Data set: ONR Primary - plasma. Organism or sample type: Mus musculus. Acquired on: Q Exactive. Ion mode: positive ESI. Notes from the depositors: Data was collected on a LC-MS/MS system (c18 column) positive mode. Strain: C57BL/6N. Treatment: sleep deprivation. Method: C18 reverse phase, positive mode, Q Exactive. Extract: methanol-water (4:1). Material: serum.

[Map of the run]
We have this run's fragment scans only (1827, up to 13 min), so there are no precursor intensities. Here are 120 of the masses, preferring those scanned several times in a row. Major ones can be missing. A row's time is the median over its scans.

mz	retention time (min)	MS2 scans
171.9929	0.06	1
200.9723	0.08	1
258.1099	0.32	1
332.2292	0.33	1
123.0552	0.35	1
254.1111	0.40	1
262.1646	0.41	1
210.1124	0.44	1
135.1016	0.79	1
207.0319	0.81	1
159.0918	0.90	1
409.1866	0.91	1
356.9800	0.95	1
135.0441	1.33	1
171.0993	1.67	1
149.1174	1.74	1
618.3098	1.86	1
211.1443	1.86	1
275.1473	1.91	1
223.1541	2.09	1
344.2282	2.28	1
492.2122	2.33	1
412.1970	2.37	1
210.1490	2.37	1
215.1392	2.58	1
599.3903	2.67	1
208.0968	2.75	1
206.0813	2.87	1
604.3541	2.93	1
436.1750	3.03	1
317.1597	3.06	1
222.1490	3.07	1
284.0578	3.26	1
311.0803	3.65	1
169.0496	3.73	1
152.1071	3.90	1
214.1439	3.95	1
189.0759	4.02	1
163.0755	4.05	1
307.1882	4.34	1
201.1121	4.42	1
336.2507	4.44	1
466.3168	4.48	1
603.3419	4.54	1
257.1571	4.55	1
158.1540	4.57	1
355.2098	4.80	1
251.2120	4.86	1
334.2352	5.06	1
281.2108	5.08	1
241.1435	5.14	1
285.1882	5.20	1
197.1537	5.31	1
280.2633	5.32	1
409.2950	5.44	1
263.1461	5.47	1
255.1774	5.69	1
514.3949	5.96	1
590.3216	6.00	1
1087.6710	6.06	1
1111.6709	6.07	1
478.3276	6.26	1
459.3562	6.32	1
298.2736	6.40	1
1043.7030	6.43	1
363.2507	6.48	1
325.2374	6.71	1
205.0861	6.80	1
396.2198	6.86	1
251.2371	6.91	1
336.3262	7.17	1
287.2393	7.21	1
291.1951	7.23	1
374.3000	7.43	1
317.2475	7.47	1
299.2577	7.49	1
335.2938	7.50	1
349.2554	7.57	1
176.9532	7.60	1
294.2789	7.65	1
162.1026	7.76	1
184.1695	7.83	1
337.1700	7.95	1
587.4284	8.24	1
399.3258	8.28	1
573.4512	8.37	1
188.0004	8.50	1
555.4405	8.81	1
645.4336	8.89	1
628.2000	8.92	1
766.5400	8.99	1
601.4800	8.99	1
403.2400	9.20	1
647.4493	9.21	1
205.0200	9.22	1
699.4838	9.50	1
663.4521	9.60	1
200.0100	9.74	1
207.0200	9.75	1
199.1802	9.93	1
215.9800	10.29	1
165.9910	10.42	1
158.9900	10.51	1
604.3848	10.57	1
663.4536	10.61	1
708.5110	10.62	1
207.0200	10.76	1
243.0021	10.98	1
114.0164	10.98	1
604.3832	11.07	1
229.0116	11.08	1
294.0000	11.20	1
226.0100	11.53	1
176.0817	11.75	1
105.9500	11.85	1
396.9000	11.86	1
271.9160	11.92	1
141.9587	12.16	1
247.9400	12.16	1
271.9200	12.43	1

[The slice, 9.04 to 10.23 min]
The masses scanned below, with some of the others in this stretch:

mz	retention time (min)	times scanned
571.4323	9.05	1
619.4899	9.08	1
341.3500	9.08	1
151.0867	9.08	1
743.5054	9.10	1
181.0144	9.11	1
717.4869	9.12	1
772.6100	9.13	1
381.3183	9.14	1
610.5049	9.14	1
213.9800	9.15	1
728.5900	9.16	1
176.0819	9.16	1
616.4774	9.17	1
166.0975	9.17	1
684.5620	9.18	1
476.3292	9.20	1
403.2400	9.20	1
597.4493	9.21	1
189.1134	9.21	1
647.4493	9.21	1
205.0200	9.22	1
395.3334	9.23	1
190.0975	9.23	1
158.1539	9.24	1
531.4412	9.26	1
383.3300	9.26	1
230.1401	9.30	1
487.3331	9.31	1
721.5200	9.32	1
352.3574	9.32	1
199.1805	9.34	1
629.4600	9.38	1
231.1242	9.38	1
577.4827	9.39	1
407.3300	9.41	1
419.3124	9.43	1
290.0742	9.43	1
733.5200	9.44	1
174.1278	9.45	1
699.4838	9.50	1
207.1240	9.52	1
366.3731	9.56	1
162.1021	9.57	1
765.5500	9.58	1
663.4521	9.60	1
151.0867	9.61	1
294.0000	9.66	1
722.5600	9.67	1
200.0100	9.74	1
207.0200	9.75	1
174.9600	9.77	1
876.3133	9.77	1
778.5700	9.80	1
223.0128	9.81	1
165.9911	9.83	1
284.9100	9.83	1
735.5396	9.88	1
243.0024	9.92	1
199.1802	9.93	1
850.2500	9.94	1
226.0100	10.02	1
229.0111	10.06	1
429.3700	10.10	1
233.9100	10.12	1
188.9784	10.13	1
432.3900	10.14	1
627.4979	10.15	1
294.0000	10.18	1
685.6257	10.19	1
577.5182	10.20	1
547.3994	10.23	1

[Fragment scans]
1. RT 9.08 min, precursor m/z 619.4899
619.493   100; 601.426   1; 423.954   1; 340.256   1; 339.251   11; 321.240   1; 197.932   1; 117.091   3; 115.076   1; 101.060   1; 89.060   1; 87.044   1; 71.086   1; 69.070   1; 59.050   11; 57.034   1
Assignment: Tentative composition C36H68NaO6+. This scan alone may not settle the call.
Peak assignments:
  m/z 619.493 precursor
  m/z 339.251 C18H36NaO4+
  m/z 321.240 C18H34NaO3+
  m/z 117.091 C6H13O2+
  m/z 115.076 C6H11O2+
  m/z 101.060 C5H9O2+
  m/z 87.044 C4H7O2+
  m/z 71.086 C5H11+
  m/z 69.070 C5H9+
  m/z 59.050 C3H7O+
  m/z 57.034 C3H5O+

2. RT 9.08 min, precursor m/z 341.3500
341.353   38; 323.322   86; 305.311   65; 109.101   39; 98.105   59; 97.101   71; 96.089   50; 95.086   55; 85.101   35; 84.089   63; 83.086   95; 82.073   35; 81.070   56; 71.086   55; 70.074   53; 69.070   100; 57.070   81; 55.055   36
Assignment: Fragments with one fitting formula: 109.101 C8H13+, 97.101 C7H13+, 95.086 C7H11+, 85.101 C6H13+, 83.086 C6H11+, 81.070 C6H9+, 71.086 C5H11+, 69.070 C5H9+, 57.070 C4H9+, 55.055 C4H7+.

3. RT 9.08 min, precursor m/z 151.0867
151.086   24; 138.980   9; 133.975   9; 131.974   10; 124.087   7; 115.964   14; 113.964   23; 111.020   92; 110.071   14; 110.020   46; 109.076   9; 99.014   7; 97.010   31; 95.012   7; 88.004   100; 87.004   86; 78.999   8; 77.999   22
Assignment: Tentative composition C8H11N2O+. Some main peaks are unassigned, so the spectrum may be mixed.

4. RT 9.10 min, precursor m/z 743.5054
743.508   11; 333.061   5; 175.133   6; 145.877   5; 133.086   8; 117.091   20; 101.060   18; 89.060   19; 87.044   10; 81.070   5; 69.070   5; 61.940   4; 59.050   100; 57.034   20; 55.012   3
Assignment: Fragments with one fitting formula: 133.086 C6H13O3+, 117.091 C6H13O2+, 101.060 C5H9O2+, 89.060 C4H9O2+, 87.044 C4H7O2+, 59.050 C3H7O+, 57.034 C3H5O+. Possible markers: 89.060 (polyethylene glycol unit). Ranked ion formulas (unconfirmed): C42H72NaO9+ 0.33.

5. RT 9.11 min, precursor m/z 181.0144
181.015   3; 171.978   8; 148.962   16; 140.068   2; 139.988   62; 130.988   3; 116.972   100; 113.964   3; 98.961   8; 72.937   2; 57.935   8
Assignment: Reads as inorganic or metal-containing ion.

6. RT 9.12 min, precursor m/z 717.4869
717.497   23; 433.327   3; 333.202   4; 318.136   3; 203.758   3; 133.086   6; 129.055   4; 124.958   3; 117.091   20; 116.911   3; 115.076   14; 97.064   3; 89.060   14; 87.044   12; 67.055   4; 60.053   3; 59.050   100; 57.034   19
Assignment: Fragments with one fitting formula: 133.086 C6H13O3+, 117.091 C6H13O2+, 115.076 C6H11O2+, 89.060 C4H9O2+, 87.044 C4H7O2+, 59.050 C3H7O+, 57.034 C3H5O+.

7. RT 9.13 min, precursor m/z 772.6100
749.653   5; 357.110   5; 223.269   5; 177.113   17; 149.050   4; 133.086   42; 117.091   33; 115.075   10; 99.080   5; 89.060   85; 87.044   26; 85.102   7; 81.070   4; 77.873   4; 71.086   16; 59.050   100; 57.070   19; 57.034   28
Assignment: Fragments with one fitting formula: 133.086 C6H13O3+, 117.091 C6H13O2+, 115.075 C6H11O2+, 89.060 C4H9O2+, 87.044 C4H7O2+, 85.102 C6H13+, 71.086 C5H11+, 59.050 C3H7O+, 57.070 C4H9+, 57.034 C3H5O+. Possible markers: 133.086 (polyethylene glycol unit), 89.060 (polyethylene glycol unit).

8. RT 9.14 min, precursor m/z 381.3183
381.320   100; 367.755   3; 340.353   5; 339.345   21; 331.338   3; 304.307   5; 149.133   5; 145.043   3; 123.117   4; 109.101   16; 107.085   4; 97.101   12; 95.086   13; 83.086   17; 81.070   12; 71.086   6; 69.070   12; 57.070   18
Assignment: Fragments with one fitting formula: 149.133 C11H17+, 123.117 C9H15+, 109.101 C8H13+, 107.085 C8H11+, 97.101 C7H13+, 95.086 C7H11+, 83.086 C6H11+, 81.070 C6H9+, 71.086 C5H11+, 69.070 C5H9+, 57.070 C4H9+.

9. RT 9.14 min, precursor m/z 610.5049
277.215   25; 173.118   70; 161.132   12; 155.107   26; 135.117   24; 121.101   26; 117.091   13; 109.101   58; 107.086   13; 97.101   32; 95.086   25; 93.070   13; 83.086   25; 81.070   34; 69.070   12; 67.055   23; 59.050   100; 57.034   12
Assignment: C36H68NO6+; most likely C36H64O6 as [M+NH4]+. No structure assigned.
Peak assignments:
  m/z 173.118 C9H17O3+
  m/z 161.132 C12H17+
  m/z 155.107 C9H15O2+
  m/z 135.117 C10H15+
  m/z 121.101 C9H13+
  m/z 117.091 C6H13O2+
  m/z 109.101 C8H13+
  m/z 107.086 C8H11+
  m/z 97.101 C7H13+
  m/z 95.086 C7H11+
  m/z 93.070 C7H9+
  m/z 83.086 C6H11+
  m/z 81.070 C6H9+
  m/z 69.070 C5H9+
  m/z 67.055 C5H7+
  m/z 59.050 C3H7O+
  m/z 57.034 C3H5O+

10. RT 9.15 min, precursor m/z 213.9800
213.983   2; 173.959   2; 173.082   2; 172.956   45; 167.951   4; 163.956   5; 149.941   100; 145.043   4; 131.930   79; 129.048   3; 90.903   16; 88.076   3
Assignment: Reads as inorganic or metal-containing ion.

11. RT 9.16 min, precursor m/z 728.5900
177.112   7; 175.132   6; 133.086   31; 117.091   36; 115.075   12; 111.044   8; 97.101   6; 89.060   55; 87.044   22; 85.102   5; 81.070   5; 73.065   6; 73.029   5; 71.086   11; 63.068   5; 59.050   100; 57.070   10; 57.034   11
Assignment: C38H82NO11+; most likely C38H78O11 as [M+NH4]+. No structure assigned. Class: Organooxygen compounds.
Peak assignments:
  m/z 175.132 C9H19O3+
  m/z 117.091 C6H13O2+
  m/z 115.075 C6H11O2+
  m/z 111.044 C6H7O2+
  m/z 97.101 C7H13+
  m/z 87.044 C4H7O2+
  m/z 85.102 C6H13+
  m/z 81.070 C6H9+
  m/z 73.065 C4H9O+
  m/z 73.029 C3H5O2+
  m/z 71.086 C5H11+
  m/z 59.050 C3H7O+
  m/z 57.070 C4H9+
  m/z 57.034 C3H5O+
Structure candidates for C38H78O11 [M+NH4]+, most likely first:
  CCCCCCCCCCCCCCCCCCOCCOCCOCCOCCOCCOCCOCCOCCOCCOCCO: 0.11
  CCCCCCCCCCCCCCOCC(C)OCC(C)OCC(C)OCC(C)OCCOCCOCCOCCOCCOCCO: 0.10
  CCCCCCCCCCCCCCCOCC(C)OCC(C)OCC(C)OCCOCCOCCOCCOCCOCCOCCO: 0.05
  CCCCCCCCCCCCOCC(C)OCC(C)OCC(C)OCC(C)OCC(C)OCC(C)OCCOCCOCCOCCO: 0.05
  CCCCCCCCCCCCCCCCOCC(C)OCC(C)OCCOCCOCCOCCOCCOCCOCCOCCO (in silico): 0.04
  none of these: 0.65

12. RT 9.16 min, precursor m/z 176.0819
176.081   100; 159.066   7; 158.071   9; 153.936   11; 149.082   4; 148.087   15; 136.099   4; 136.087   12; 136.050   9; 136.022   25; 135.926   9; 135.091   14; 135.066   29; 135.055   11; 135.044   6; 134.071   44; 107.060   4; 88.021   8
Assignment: Ion formula C9H10N3O+; adduct and structure open.

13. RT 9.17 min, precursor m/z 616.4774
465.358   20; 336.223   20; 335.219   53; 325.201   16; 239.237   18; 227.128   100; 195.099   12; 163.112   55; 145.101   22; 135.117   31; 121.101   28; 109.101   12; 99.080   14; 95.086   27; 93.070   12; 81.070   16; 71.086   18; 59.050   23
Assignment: Tentative composition C34H66NO8+.
Peak assignments:
  m/z 325.201 C18H29O5+
  m/z 239.237 C16H31O+
  m/z 227.128 C12H19O4+
  m/z 163.112 C11H15O+
  m/z 145.101 C11H13+
  m/z 135.117 C10H15+
  m/z 121.101 C9H13+
  m/z 109.101 C8H13+
  m/z 99.080 C6H11O+
  m/z 95.086 C7H11+
  m/z 93.070 C7H9+
  m/z 81.070 C6H9+
  m/z 71.086 C5H11+
  m/z 59.050 C3H7O+

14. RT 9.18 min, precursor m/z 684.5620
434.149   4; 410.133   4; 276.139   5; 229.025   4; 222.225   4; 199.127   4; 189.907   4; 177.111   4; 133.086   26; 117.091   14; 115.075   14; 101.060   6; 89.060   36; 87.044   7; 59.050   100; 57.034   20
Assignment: C36H78NO10+; most likely C36H74O10 as [M+NH4]+. No structure assigned. Class: Organooxygen compounds. This scan alone may not settle the call.
Peak assignments:
  m/z 117.091 C6H13O2+
  m/z 115.075 C6H11O2+
  m/z 101.060 C5H9O2+
  m/z 87.044 C4H7O2+
  m/z 59.050 C3H7O+
  m/z 57.034 C3H5O+
Structure candidates for C36H74O10 [M+NH4]+, most likely first:
  CCCCCCCCCCCCCCCCCCOCCOCCOCCOCCOCCOCCOCCOCCOCCO: 0.49
  none of these: 0.51

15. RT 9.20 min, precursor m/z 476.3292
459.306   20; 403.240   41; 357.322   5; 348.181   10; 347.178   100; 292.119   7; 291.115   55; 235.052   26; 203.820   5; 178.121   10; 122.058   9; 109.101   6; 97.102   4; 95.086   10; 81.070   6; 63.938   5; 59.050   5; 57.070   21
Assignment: [M+NH4]+ of C28H43O3P; best candidate, uncertain: bis(2,4-ditert-butylphenyl) hydrogen phosphite, CC(C)(C)c1ccc(OP(O)Oc2ccc(C(C)(C)C)cc2C(C)(C)C)c(C(C)(C)C)c1. Class: Benzene and substituted derivatives.
Peak assignments:
  m/z 403.240 C24H36O3P+
  m/z 347.178 C20H28O3P+
  m/z 291.115 C16H20O3P+
  m/z 235.052 C12H12O3P+
  m/z 109.101 C8H13+
  m/z 97.102 C7H13+
  m/z 95.086 C7H11+
  m/z 81.070 C6H9+
  m/z 57.070 C4H9+
Structure candidates for C28H43O3P [M+NH4]+, most likely first:
  bis(2,4-ditert-butylphenyl) hydrogen phosphite, CC(C)(C)c1ccc(OP(O)Oc2ccc(C(C)(C)C)cc2C(C)(C)C)c(C(C)(C)C)c1: 0.56
  none of these: 0.44

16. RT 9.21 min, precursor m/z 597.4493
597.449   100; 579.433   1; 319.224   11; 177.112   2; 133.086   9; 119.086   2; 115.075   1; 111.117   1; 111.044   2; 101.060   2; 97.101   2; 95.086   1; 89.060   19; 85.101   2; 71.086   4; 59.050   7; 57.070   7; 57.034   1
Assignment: Tentative composition C36H62NaO5+. Another ion of the same compound would help confirm this.
Peak assignments:
  m/z 597.449 precursor
  m/z 319.224 C18H32NaO3+
  m/z 119.086 C9H11+
  m/z 115.075 C6H11O2+
  m/z 111.117 C8H15+
  m/z 111.044 C6H7O2+
  m/z 101.060 C5H9O2+
  m/z 97.101 C7H13+
  m/z 95.086 C7H11+
  m/z 85.101 C6H13+
  m/z 71.086 C5H11+
  m/z 59.050 C3H7O+
  m/z 57.070 C4H9+
  m/z 57.034 C3H5O+

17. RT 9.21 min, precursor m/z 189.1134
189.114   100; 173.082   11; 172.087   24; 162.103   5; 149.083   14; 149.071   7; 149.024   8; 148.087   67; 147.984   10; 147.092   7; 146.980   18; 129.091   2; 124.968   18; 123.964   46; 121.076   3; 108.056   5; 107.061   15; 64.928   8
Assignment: Ion formula C10H13N4+; adduct and structure open. This scan alone may not settle the call.
Peak assignments:
  m/z 189.114 precursor
  m/z 173.082 C9H9N4+
  m/z 172.087 C10H10N3+
  m/z 162.103 C9H12N3+
  m/z 149.083 C7H9N4+
  m/z 148.087 C8H10N3+
  m/z 147.092 C9H11N2+
  m/z 121.076 C7H9N2+
  m/z 108.056 C5H6N3+
  m/z 107.061 C6H7N2+

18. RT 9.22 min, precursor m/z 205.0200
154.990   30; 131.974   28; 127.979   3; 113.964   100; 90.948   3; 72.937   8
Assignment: Reads as inorganic or metal-containing ion.

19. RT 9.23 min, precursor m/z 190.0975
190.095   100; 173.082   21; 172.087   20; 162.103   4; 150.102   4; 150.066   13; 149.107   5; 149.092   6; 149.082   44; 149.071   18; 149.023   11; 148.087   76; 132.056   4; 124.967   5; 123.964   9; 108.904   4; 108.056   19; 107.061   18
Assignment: Precursor loses H2O to 172.087, C2H2O to 148.087. Fragments with one fitting formula: 172.087 C10H10N3+, 162.103 C9H12N3+, 149.082 C7H9N4+, 148.087 C8H10N3+, 132.056 C7H6N3+, 108.056 C5H6N3+, 107.061 C6H7N2+.

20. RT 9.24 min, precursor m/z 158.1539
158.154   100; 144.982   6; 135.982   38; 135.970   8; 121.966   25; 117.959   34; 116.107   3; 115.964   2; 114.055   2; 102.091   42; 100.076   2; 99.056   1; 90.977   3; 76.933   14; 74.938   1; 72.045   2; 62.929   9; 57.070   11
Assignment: C9H20NO+; most likely C9H19NO as [M+H]+. No structure assigned.

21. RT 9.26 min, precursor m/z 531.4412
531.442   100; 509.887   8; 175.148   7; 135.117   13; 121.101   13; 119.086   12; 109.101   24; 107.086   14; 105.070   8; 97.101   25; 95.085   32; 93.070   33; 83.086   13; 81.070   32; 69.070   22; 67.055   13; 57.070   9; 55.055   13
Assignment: Tentative composition C34H59O4+.
Peak assignments:
  m/z 531.442 precursor
  m/z 175.148 C13H19+
  m/z 135.117 C10H15+
  m/z 121.101 C9H13+
  m/z 119.086 C9H11+
  m/z 109.101 C8H13+
  m/z 107.086 C8H11+
  m/z 105.070 C8H9+
  m/z 97.101 C7H13+
  m/z 95.085 C7H11+
  m/z 93.070 C7H9+
  m/z 83.086 C6H11+
  m/z 81.070 C6H9+
  m/z 69.070 C5H9+
  m/z 67.055 C5H7+
  m/z 57.070 C4H9+
  m/z 55.055 C4H7+

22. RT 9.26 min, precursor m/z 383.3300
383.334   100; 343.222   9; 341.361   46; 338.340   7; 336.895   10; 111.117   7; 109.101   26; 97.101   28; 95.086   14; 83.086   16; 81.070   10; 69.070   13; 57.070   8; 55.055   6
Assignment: Fragments with one fitting formula: 111.117 C8H15+, 109.101 C8H13+, 97.101 C7H13+, 95.086 C7H11+, 83.086 C6H11+, 81.070 C6H9+, 69.070 C5H9+, 57.070 C4H9+, 55.055 C4H7+.

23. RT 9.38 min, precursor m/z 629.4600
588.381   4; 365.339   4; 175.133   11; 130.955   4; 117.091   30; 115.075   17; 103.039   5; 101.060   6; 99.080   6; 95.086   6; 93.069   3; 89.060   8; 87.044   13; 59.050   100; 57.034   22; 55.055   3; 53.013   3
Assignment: Fragments with one fitting formula: 117.091 C6H13O2+, 115.075 C6H11O2+, 103.039 C4H7O3+, 101.060 C5H9O2+, 99.080 C6H11O+, 95.086 C7H11+, 89.060 C4H9O2+, 87.044 C4H7O2+, 59.050 C3H7O+, 57.034 C3H5O+. Ranked ion formulas (unconfirmed): C33H66NaO9+ 0.46; C35H65O9+ 0.09.

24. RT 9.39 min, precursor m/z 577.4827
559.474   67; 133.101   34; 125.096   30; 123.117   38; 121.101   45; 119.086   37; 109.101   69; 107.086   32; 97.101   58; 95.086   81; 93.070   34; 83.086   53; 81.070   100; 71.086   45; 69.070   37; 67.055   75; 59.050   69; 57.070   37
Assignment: Tentative composition C36H65O5+. Another ion of the same compound would help confirm this.
Peak assignments:
  m/z 559.474 C36H63O4+
  m/z 133.101 C10H13+
  m/z 125.096 C8H13O+
  m/z 123.117 C9H15+
  m/z 121.101 C9H13+
  m/z 119.086 C9H11+
  m/z 109.101 C8H13+
  m/z 107.086 C8H11+
  m/z 97.101 C7H13+
  m/z 95.086 C7H11+
  m/z 93.070 C7H9+
  m/z 83.086 C6H11+
  m/z 81.070 C6H9+
  m/z 71.086 C5H11+
  m/z 69.070 C5H9+
  m/z 67.055 C5H7+
  m/z 59.050 C3H7O+
  m/z 57.070 C4H9+

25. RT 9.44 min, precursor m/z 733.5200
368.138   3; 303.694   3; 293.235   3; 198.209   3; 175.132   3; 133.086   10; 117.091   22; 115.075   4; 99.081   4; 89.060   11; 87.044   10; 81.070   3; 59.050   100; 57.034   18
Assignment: Fragments with one fitting formula: 133.086 C6H13O3+, 117.091 C6H13O2+, 89.060 C4H9O2+, 87.044 C4H7O2+, 59.050 C3H7O+, 57.034 C3H5O+. Ranked ion formulas (unconfirmed): C38H73N2O11+ 0.09.

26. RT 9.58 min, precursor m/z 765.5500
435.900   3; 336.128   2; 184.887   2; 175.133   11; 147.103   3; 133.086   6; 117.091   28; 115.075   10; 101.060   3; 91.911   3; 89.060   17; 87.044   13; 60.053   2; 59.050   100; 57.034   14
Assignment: Fragments with one fitting formula: 117.091 C6H13O2+, 115.075 C6H11O2+, 89.060 C4H9O2+, 87.044 C4H7O2+, 59.050 C3H7O+, 57.034 C3H5O+. Possible markers: 89.060 (polyethylene glycol unit).

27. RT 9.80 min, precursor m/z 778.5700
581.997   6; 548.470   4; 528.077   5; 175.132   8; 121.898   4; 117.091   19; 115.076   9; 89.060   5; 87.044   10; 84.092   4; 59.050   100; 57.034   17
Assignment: Fragments with one fitting formula: 117.091 C6H13O2+, 115.076 C6H11O2+, 89.060 C4H9O2+, 87.044 C4H7O2+, 59.050 C3H7O+, 57.034 C3H5O+.

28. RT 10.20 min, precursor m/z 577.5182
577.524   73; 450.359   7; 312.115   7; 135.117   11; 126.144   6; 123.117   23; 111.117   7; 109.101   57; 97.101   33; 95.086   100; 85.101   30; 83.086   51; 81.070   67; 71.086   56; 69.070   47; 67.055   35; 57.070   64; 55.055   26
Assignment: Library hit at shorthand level: DG 34:1 | C37H70O5 | [M+H-H2O]+. (diacylglycerol).
Peak assignments:
  m/z 577.524 precursor
  m/z 135.117 C10H15+
  m/z 123.117 C9H15+
  m/z 111.117 C8H15+
  m/z 109.101 C8H13+
  m/z 97.101 C7H13+
  m/z 95.086 C7H11+
  m/z 85.101 C6H13+
  m/z 83.086 C6H11+
  m/z 81.070 C6H9+
  m/z 71.086 C5H11+
  m/z 69.070 C5H9+
  m/z 67.055 C5H7+
  m/z 57.070 C4H9+
  m/z 55.055 C4H7+

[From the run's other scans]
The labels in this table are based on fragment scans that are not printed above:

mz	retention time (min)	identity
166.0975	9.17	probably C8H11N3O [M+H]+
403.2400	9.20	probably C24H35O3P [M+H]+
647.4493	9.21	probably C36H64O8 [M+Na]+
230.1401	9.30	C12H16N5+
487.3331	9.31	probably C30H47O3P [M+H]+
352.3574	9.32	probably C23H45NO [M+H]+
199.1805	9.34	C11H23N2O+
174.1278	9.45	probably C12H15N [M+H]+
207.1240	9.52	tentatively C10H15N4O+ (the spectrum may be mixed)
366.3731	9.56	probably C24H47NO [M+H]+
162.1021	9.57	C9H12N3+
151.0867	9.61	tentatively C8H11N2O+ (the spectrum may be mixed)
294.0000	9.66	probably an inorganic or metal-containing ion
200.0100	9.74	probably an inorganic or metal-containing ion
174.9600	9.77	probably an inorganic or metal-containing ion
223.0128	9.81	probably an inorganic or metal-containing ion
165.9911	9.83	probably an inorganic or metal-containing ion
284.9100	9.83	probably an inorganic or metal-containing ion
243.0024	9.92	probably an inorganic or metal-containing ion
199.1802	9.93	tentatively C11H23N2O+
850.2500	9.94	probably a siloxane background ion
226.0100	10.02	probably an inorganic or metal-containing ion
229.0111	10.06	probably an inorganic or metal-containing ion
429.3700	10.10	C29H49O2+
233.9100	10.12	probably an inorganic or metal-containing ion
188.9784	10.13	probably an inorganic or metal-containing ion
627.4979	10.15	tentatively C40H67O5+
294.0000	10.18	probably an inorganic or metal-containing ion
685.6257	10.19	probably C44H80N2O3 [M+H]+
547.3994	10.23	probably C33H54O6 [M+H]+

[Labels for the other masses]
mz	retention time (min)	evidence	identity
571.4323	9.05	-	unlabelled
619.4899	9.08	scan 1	tentatively C36H68NaO6+
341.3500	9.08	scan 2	unlabelled
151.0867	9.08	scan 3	tentatively C8H11N2O+ (the spectrum may be mixed)
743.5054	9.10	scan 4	unlabelled
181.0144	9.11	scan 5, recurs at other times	probably an inorganic or metal-containing ion (perhaps background, or a peak's tail)
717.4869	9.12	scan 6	unlabelled
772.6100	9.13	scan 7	unlabelled
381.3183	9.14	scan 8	unlabelled
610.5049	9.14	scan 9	probably C36H64O6 [M+NH4]+
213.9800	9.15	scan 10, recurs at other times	probably an inorganic or metal-containing ion (perhaps background, or a peak's tail)
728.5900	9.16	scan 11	probably C38H78O11 [M+NH4]+
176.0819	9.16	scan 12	probably C9H10N3O+
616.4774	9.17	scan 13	tentatively C34H66NO8+
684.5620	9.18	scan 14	probably C36H74O10 [M+NH4]+
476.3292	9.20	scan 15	tentatively bis(2,4-ditert-butylphenyl) hydrogen phosphite, C28H43O3P [M+NH4]+, usually a lab contaminant
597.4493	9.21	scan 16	tentatively C36H62NaO5+
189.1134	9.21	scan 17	probably C10H13N4+
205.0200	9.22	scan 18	probably an inorganic or metal-containing ion
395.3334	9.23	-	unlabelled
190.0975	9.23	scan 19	unlabelled
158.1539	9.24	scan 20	probably C9H19NO [M+H]+
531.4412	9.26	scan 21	tentatively C34H59O4+
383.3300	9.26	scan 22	unlabelled
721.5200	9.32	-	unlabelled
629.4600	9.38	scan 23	unlabelled
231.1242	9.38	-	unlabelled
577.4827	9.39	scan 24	tentatively C36H65O5+
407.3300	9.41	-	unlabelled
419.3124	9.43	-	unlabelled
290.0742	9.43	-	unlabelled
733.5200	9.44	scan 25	unlabelled
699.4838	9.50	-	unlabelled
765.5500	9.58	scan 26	unlabelled
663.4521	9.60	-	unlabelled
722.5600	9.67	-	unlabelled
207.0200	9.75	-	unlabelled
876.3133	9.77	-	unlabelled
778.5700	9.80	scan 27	unlabelled
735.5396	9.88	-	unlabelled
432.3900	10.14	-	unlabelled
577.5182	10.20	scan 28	putatively DG 34:1, C37H70O5 [M+H-H2O]+